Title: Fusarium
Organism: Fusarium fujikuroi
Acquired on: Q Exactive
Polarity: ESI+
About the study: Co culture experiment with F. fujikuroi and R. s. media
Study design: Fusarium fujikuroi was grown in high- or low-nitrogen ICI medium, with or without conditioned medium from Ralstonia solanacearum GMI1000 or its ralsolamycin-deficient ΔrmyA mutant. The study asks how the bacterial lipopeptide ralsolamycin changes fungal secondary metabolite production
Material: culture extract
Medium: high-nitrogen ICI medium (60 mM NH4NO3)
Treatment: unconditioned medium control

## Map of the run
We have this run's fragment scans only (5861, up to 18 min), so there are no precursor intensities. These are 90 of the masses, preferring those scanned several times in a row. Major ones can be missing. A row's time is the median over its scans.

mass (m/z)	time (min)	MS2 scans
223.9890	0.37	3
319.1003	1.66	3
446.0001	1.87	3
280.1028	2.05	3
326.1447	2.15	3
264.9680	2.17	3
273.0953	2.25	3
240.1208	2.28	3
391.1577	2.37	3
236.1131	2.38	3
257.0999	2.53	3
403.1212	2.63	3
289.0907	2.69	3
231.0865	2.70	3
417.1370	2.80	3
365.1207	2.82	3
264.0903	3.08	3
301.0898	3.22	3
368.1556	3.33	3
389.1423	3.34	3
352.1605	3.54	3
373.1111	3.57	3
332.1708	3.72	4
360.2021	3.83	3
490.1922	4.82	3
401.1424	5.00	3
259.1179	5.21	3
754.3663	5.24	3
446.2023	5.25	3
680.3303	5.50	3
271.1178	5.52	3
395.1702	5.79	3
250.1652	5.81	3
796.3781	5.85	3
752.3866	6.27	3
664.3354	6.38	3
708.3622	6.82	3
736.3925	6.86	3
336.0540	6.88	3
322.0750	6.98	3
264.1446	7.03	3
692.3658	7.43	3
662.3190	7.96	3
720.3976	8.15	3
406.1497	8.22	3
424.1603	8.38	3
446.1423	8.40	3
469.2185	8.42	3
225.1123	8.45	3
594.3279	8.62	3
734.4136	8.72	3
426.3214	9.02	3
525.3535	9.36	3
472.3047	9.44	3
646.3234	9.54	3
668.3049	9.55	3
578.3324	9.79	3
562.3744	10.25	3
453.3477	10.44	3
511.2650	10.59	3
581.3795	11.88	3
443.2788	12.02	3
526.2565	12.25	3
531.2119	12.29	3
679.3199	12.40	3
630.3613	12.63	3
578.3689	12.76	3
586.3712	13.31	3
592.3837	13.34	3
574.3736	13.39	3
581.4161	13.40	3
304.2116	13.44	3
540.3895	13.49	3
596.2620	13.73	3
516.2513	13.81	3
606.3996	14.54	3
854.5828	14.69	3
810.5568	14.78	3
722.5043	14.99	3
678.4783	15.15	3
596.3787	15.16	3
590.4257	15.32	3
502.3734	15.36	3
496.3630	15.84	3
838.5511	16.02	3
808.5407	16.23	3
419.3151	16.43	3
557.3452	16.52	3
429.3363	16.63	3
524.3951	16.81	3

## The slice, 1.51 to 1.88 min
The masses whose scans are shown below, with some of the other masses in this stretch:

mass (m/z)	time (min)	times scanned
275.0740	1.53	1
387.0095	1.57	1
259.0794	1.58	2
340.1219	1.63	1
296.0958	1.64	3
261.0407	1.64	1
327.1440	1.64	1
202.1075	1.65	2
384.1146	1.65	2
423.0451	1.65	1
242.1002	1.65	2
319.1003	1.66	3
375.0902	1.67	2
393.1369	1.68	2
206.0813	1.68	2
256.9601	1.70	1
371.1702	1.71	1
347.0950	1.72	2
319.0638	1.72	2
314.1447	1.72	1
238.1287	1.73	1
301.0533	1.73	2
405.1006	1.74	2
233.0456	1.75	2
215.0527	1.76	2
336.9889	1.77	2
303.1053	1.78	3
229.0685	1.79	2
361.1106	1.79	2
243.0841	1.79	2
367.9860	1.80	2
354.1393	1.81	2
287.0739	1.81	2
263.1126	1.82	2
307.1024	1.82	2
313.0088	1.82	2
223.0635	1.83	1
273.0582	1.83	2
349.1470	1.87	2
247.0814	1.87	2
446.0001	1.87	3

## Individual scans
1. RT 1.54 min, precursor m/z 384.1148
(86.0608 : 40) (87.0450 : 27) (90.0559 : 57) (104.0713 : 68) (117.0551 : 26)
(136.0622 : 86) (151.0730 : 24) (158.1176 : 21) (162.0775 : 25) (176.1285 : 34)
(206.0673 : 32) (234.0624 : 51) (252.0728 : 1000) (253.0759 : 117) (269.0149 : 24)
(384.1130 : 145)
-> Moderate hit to S-N6-succinyladenosine, O=C(O)CC(Nc1ncnc2c1ncn2C1OC(CO)C(O)C1O)C(=O)O; C14H17N5O8 as [M+H]+. The formula is firmer than the structure. Compound class: Nucleosides, nucleotides, and analogues > Purine nucleosides.
Peak assignments:
  m/z 384.1130 C14H18N5O8+ (precursor)
  m/z 252.0728 C9H10N5O4+
  m/z 136.0622 C5H6N5+

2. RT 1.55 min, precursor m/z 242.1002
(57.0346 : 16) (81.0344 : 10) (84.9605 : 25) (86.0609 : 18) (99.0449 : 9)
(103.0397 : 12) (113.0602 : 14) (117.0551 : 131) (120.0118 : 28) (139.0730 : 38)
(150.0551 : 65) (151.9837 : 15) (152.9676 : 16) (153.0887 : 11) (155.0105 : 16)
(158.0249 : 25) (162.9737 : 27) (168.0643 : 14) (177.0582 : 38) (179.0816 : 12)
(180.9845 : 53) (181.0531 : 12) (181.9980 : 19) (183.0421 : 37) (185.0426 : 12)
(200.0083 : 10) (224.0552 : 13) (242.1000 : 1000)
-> Composition C9H17NNaO5+; not identified further. This ion alone may not settle the call.

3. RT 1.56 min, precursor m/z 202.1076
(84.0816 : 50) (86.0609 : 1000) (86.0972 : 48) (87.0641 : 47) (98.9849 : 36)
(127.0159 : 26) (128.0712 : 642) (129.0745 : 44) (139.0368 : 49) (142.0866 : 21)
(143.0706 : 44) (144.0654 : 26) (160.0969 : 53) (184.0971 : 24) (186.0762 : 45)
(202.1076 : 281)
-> Composition C9H16NO4+; not identified further. Class: Carboxylic acids and derivatives.
Peak assignments:
  m/z 202.1076 C9H16NO4+ (precursor)
  m/z 186.0762 C8H12NO4+
  m/z 160.0969 C7H14NO3+
  m/z 128.0712 C6H10NO2+
  m/z 86.0972 C5H12N+
  m/z 86.0609 C4H8NO+
  m/z 84.0816 C5H10N+

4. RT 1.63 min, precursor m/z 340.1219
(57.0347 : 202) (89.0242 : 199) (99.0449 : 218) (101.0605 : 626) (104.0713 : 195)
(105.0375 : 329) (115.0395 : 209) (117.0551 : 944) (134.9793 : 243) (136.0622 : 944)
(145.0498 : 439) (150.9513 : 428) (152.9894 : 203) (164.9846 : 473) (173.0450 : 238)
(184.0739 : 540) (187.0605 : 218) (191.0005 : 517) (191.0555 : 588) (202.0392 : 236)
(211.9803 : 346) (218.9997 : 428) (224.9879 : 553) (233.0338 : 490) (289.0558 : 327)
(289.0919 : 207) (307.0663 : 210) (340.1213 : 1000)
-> By mass alone: 136.0622 C5H6N5+, 117.0551 C5H9O3+, 115.0395 C5H7O3+, 104.0713 C4H10NO2+, 101.0605 C5H9O2+, 99.0449 C5H7O2+, 89.0242 C3H5O3+. Often a marker: 136.0622 (protonated adenine); isomers are possible. No confident formula. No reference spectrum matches.

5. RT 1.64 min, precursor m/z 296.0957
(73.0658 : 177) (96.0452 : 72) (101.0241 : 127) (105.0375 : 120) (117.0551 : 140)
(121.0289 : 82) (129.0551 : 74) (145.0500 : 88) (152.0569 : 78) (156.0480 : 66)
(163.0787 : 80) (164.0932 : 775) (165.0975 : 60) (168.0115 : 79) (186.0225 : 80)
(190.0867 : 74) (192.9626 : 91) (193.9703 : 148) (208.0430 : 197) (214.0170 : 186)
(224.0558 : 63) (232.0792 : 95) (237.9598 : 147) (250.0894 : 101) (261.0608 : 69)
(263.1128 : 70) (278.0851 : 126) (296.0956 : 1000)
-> Losses from the precursor: H2O to 278.0851. By mass alone: 129.0551 C6H9O3+, 117.0551 C5H9O3+, 101.0241 C4H5O3+, 96.0452 C5H6NO+. No confident formula. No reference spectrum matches.

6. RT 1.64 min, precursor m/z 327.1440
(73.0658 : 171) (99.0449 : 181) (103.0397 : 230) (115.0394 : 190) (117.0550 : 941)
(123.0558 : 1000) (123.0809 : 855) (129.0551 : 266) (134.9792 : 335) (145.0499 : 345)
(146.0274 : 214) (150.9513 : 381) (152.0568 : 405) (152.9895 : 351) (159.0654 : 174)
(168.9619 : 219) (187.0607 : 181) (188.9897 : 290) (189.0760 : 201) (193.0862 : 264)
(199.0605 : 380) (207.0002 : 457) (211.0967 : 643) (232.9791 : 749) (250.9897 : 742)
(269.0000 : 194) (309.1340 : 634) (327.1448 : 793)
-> Losses from the precursor: H2O to 309.1340. By mass alone: 129.0551 C6H9O3+, 123.0809 C8H11O+, 123.0558 C6H7N2O+, 117.0550 C5H9O3+, 115.0394 C5H7O3+, 103.0397 C4H7O3+, 99.0449 C5H7O2+. No confident formula. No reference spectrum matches.

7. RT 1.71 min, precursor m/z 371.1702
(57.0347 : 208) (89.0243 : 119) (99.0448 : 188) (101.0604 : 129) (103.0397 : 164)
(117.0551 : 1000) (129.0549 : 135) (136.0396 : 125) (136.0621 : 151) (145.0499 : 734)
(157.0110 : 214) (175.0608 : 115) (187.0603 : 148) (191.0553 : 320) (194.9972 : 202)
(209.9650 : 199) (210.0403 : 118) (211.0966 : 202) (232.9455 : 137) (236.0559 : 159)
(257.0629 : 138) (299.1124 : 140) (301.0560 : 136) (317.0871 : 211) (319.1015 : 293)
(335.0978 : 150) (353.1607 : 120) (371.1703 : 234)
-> Best ion formula, uncertain: C18H27O8+.
Peak assignments:
  m/z 371.1703 C18H27O8+ (precursor)
  m/z 353.1607 C18H25O7+
  m/z 299.1124 C14H19O7+
  m/z 211.0966 C11H15O4+
  m/z 191.0553 C7H11O6+
  m/z 187.0603 C8H11O5+
  m/z 175.0608 C7H11O5+
  m/z 145.0499 C6H9O4+
  m/z 129.0549 C6H9O3+
  m/z 117.0551 C5H9O3+
  m/z 103.0397 C4H7O3+
  m/z 101.0604 C5H9O2+
  m/z 99.0448 C5H7O2+
  m/z 89.0243 C3H5O3+

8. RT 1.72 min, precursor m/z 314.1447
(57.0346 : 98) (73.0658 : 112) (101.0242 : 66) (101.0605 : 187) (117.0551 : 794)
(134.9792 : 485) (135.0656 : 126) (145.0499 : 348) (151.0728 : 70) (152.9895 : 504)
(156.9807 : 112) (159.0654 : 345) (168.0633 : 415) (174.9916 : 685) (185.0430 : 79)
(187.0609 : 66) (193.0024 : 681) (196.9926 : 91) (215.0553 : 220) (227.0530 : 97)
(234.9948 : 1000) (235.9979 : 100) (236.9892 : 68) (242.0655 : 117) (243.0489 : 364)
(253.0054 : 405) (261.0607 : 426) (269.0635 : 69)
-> Best ion formula, uncertain: C11H24NO9+.

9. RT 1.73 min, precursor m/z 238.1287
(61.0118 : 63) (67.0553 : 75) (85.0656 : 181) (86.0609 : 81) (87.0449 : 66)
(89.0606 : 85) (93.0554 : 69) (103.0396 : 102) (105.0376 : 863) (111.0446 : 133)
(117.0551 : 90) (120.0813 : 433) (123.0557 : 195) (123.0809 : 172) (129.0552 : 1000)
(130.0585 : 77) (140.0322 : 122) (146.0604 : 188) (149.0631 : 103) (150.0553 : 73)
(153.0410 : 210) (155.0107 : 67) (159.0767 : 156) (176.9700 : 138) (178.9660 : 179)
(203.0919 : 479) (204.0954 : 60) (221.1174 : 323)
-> Best ion formula, uncertain: C9H20NO6+.
Peak assignments:
  m/z 203.0919 C9H15O5+
  m/z 150.0553 C8H8NO2+
  m/z 129.0552 C6H9O3+
  m/z 123.0809 C8H11O+
  m/z 117.0551 C5H9O3+
  m/z 111.0446 C6H7O2+
  m/z 103.0396 C4H7O3+
  m/z 93.0554 C3H9O3+
  m/z 89.0606 C4H9O2+
  m/z 87.0449 C4H7O2+
  m/z 85.0656 C5H9O+
  m/z 67.0553 C5H7+

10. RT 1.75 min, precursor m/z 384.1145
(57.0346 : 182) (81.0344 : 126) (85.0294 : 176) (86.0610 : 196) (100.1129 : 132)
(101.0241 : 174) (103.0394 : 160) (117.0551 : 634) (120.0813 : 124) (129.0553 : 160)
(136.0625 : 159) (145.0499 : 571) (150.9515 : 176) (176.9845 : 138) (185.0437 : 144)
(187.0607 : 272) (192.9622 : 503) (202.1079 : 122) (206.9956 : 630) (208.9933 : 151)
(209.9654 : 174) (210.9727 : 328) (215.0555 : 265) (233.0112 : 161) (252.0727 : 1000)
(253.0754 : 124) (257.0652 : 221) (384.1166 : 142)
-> Tentatively S-N6-succinyladenosine, O=C(O)CC(Nc1ncnc2c1ncn2C1OC(CO)C(O)C1O)C(=O)O or a related isomer (C14H17N5O8, [M+H]+).
Candidates for C14H17N5O8 [M+H]+, with the chance of each:
  0.43 S-N6-succinyladenosine, O=C(O)CC(Nc1ncnc2c1ncn2C1OC(CO)C(O)C1O)C(=O)O
  0.57 something else
Peak assignments:
  m/z 384.1166 C14H18N5O8+ (precursor)
  m/z 252.0727 C9H10N5O4+
  m/z 215.0555 C9H11O6+
  m/z 187.0607 C8H11O5+
  m/z 185.0437 C6H7N3O4+•
  m/z 145.0499 C6H9O4+
  m/z 136.0625 C5H6N5+
  m/z 129.0553 C6H9O3+
  m/z 120.0813 C8H10N+
  m/z 117.0551 C5H9O3+
  m/z 103.0394 C4H7O3+
  m/z 101.0241 C4H5O3+
  m/z 100.1129 C6H14N+
  m/z 86.0610 C4H8NO+
  m/z 85.0294 C4H5O2+
  m/z 81.0344 C5H5O+
  m/z 57.0346 C3H5O+

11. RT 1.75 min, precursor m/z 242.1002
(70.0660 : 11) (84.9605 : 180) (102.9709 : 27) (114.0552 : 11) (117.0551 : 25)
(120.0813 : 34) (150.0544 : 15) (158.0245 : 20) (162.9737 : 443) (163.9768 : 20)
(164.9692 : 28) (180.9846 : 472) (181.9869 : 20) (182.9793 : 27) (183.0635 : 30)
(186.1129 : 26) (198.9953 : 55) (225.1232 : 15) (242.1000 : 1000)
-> Best ion formula, uncertain: C9H17NNaO5+. This ion alone may not settle the call. Some main peaks are unassigned, so the spectrum may be mixed.

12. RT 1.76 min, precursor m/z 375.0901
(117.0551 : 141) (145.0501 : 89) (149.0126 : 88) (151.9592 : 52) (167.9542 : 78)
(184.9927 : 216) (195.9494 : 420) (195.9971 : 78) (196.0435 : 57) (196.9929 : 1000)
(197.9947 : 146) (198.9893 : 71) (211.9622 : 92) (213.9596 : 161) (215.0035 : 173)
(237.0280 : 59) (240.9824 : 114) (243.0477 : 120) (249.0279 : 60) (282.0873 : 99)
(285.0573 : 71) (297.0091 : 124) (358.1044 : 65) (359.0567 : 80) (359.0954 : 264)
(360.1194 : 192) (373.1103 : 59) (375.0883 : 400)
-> Losses from the precursor: C5H8O4 to 243.0477. By mass alone: 117.0551 C5H9O3+. No confident formula. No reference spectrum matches.

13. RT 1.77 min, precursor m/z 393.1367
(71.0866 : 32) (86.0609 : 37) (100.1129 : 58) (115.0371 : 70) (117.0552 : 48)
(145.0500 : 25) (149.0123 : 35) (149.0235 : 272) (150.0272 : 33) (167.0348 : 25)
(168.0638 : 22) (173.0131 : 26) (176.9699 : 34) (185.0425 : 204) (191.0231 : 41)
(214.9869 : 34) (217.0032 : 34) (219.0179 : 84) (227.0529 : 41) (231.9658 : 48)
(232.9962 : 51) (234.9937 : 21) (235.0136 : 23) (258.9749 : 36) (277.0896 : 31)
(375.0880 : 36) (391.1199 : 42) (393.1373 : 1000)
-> By mass alone: 117.0552 C5H9O3+, 100.1129 C6H14N+, 86.0609 C4H8NO+. No confident formula. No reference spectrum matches.

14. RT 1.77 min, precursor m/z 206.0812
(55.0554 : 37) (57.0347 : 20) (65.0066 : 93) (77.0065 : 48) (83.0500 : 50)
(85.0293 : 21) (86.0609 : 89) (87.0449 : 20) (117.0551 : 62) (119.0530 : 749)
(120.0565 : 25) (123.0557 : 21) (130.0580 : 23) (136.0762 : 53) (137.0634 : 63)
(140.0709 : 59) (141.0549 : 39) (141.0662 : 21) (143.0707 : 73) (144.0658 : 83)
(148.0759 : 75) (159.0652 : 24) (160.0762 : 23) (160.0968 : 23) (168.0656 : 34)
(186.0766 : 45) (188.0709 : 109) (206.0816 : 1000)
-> Best ion formula, uncertain: C11H12NO3+.

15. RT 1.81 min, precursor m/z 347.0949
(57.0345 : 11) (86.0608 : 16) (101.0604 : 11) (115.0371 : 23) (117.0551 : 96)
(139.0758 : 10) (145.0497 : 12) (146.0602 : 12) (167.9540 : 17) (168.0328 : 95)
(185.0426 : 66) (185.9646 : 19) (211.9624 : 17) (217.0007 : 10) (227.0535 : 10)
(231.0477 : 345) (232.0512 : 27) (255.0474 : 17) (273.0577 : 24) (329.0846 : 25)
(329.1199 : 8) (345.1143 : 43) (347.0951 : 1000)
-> C12H20NaO10+; most likely C12H20O10 as [M+Na]+. No structure assigned.
Peak assignments:
  m/z 347.0951 C12H20NaO10+ (precursor)
  m/z 329.0846 C12H18NaO9+
  m/z 273.0577 C9H14NaO8+
  m/z 255.0474 C9H12NaO7+
  m/z 231.0477 C7H12NaO7+
  m/z 185.0426 C6H10NaO5+
  m/z 117.0551 C5H9O3+
  m/z 115.0371 C3H8NaO3+

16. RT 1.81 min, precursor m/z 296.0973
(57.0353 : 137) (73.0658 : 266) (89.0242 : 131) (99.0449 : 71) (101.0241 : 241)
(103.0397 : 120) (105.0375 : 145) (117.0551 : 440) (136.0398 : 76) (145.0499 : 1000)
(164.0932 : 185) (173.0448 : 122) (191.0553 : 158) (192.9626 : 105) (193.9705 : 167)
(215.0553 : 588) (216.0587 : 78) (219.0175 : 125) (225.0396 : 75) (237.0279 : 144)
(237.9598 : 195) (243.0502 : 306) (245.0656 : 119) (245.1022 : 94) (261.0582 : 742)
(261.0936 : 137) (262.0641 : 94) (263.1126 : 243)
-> C10H18NO9+; most likely C10H14O9 as [M+NH4]+. No structure assigned.
Peak assignments:
  m/z 243.0502 C10H11O7+
  m/z 225.0396 C10H9O6+
  m/z 215.0553 C9H11O6+
  m/z 191.0553 C7H11O6+
  m/z 173.0448 C7H9O5+
  m/z 145.0499 C6H9O4+
  m/z 117.0551 C5H9O3+
  m/z 103.0397 C4H7O3+
  m/z 101.0241 C4H5O3+
  m/z 99.0449 C5H7O2+
  m/z 89.0242 C3H5O3+
  m/z 73.0658 C4H9O+

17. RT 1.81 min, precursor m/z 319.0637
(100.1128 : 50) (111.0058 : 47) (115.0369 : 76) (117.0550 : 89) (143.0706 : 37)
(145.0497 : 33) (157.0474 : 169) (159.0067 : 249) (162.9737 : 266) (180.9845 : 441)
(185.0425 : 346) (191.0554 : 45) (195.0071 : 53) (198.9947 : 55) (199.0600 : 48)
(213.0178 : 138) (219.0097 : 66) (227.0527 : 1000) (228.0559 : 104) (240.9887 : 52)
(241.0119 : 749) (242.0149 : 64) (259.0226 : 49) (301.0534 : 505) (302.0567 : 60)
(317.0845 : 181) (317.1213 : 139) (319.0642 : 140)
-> Losses from the precursor: H2O to 301.0534. By mass alone: 117.0550 C5H9O3+, 100.1128 C6H14N+. No confident formula. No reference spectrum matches.

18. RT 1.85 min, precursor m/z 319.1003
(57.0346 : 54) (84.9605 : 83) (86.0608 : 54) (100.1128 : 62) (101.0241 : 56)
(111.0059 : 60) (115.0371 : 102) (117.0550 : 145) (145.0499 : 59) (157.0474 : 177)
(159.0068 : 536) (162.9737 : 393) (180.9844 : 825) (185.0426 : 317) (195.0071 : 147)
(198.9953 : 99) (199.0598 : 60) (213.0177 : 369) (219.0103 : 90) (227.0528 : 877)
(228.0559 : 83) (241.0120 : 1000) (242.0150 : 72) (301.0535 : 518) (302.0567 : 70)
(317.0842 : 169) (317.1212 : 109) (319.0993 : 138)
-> Best ion formula, uncertain: C11H20NaO9+. This spectrum alone may not be enough to confirm it. Some main peaks are unassigned, so the spectrum may be mixed.

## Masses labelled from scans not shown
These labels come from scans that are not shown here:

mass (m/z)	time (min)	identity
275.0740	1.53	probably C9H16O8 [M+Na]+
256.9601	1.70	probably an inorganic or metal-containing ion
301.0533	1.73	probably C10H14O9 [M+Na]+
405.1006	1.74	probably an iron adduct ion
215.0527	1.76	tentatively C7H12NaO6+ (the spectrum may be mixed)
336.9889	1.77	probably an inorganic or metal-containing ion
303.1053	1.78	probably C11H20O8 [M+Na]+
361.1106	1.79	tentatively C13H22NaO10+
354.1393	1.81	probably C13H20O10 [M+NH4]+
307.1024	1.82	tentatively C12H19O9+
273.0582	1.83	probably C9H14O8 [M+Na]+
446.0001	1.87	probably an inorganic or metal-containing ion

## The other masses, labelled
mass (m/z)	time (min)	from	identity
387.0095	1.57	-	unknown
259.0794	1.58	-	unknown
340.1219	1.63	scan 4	unknown
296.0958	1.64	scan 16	probably C10H14O9 [M+NH4]+
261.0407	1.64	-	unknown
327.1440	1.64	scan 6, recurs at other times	unknown (perhaps background, or a peak's tail)
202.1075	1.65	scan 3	C9H16NO4+
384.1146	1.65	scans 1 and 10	tentatively S-N6-succinyladenosine or an isomer, C14H17N5O8 [M+H]+
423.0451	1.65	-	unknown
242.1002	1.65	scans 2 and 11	probably C9H17NNaO5+
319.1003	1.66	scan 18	tentatively C11H20NaO9+ (the spectrum may be mixed)
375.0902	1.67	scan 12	unknown
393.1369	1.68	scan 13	unknown
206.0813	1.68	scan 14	tentatively C11H12NO3+
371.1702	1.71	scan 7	tentatively C18H27O8+
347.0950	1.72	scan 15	probably C12H20O10 [M+Na]+
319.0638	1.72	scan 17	unknown
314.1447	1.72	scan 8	tentatively C11H24NO9+
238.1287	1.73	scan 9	tentatively C9H20NO6+
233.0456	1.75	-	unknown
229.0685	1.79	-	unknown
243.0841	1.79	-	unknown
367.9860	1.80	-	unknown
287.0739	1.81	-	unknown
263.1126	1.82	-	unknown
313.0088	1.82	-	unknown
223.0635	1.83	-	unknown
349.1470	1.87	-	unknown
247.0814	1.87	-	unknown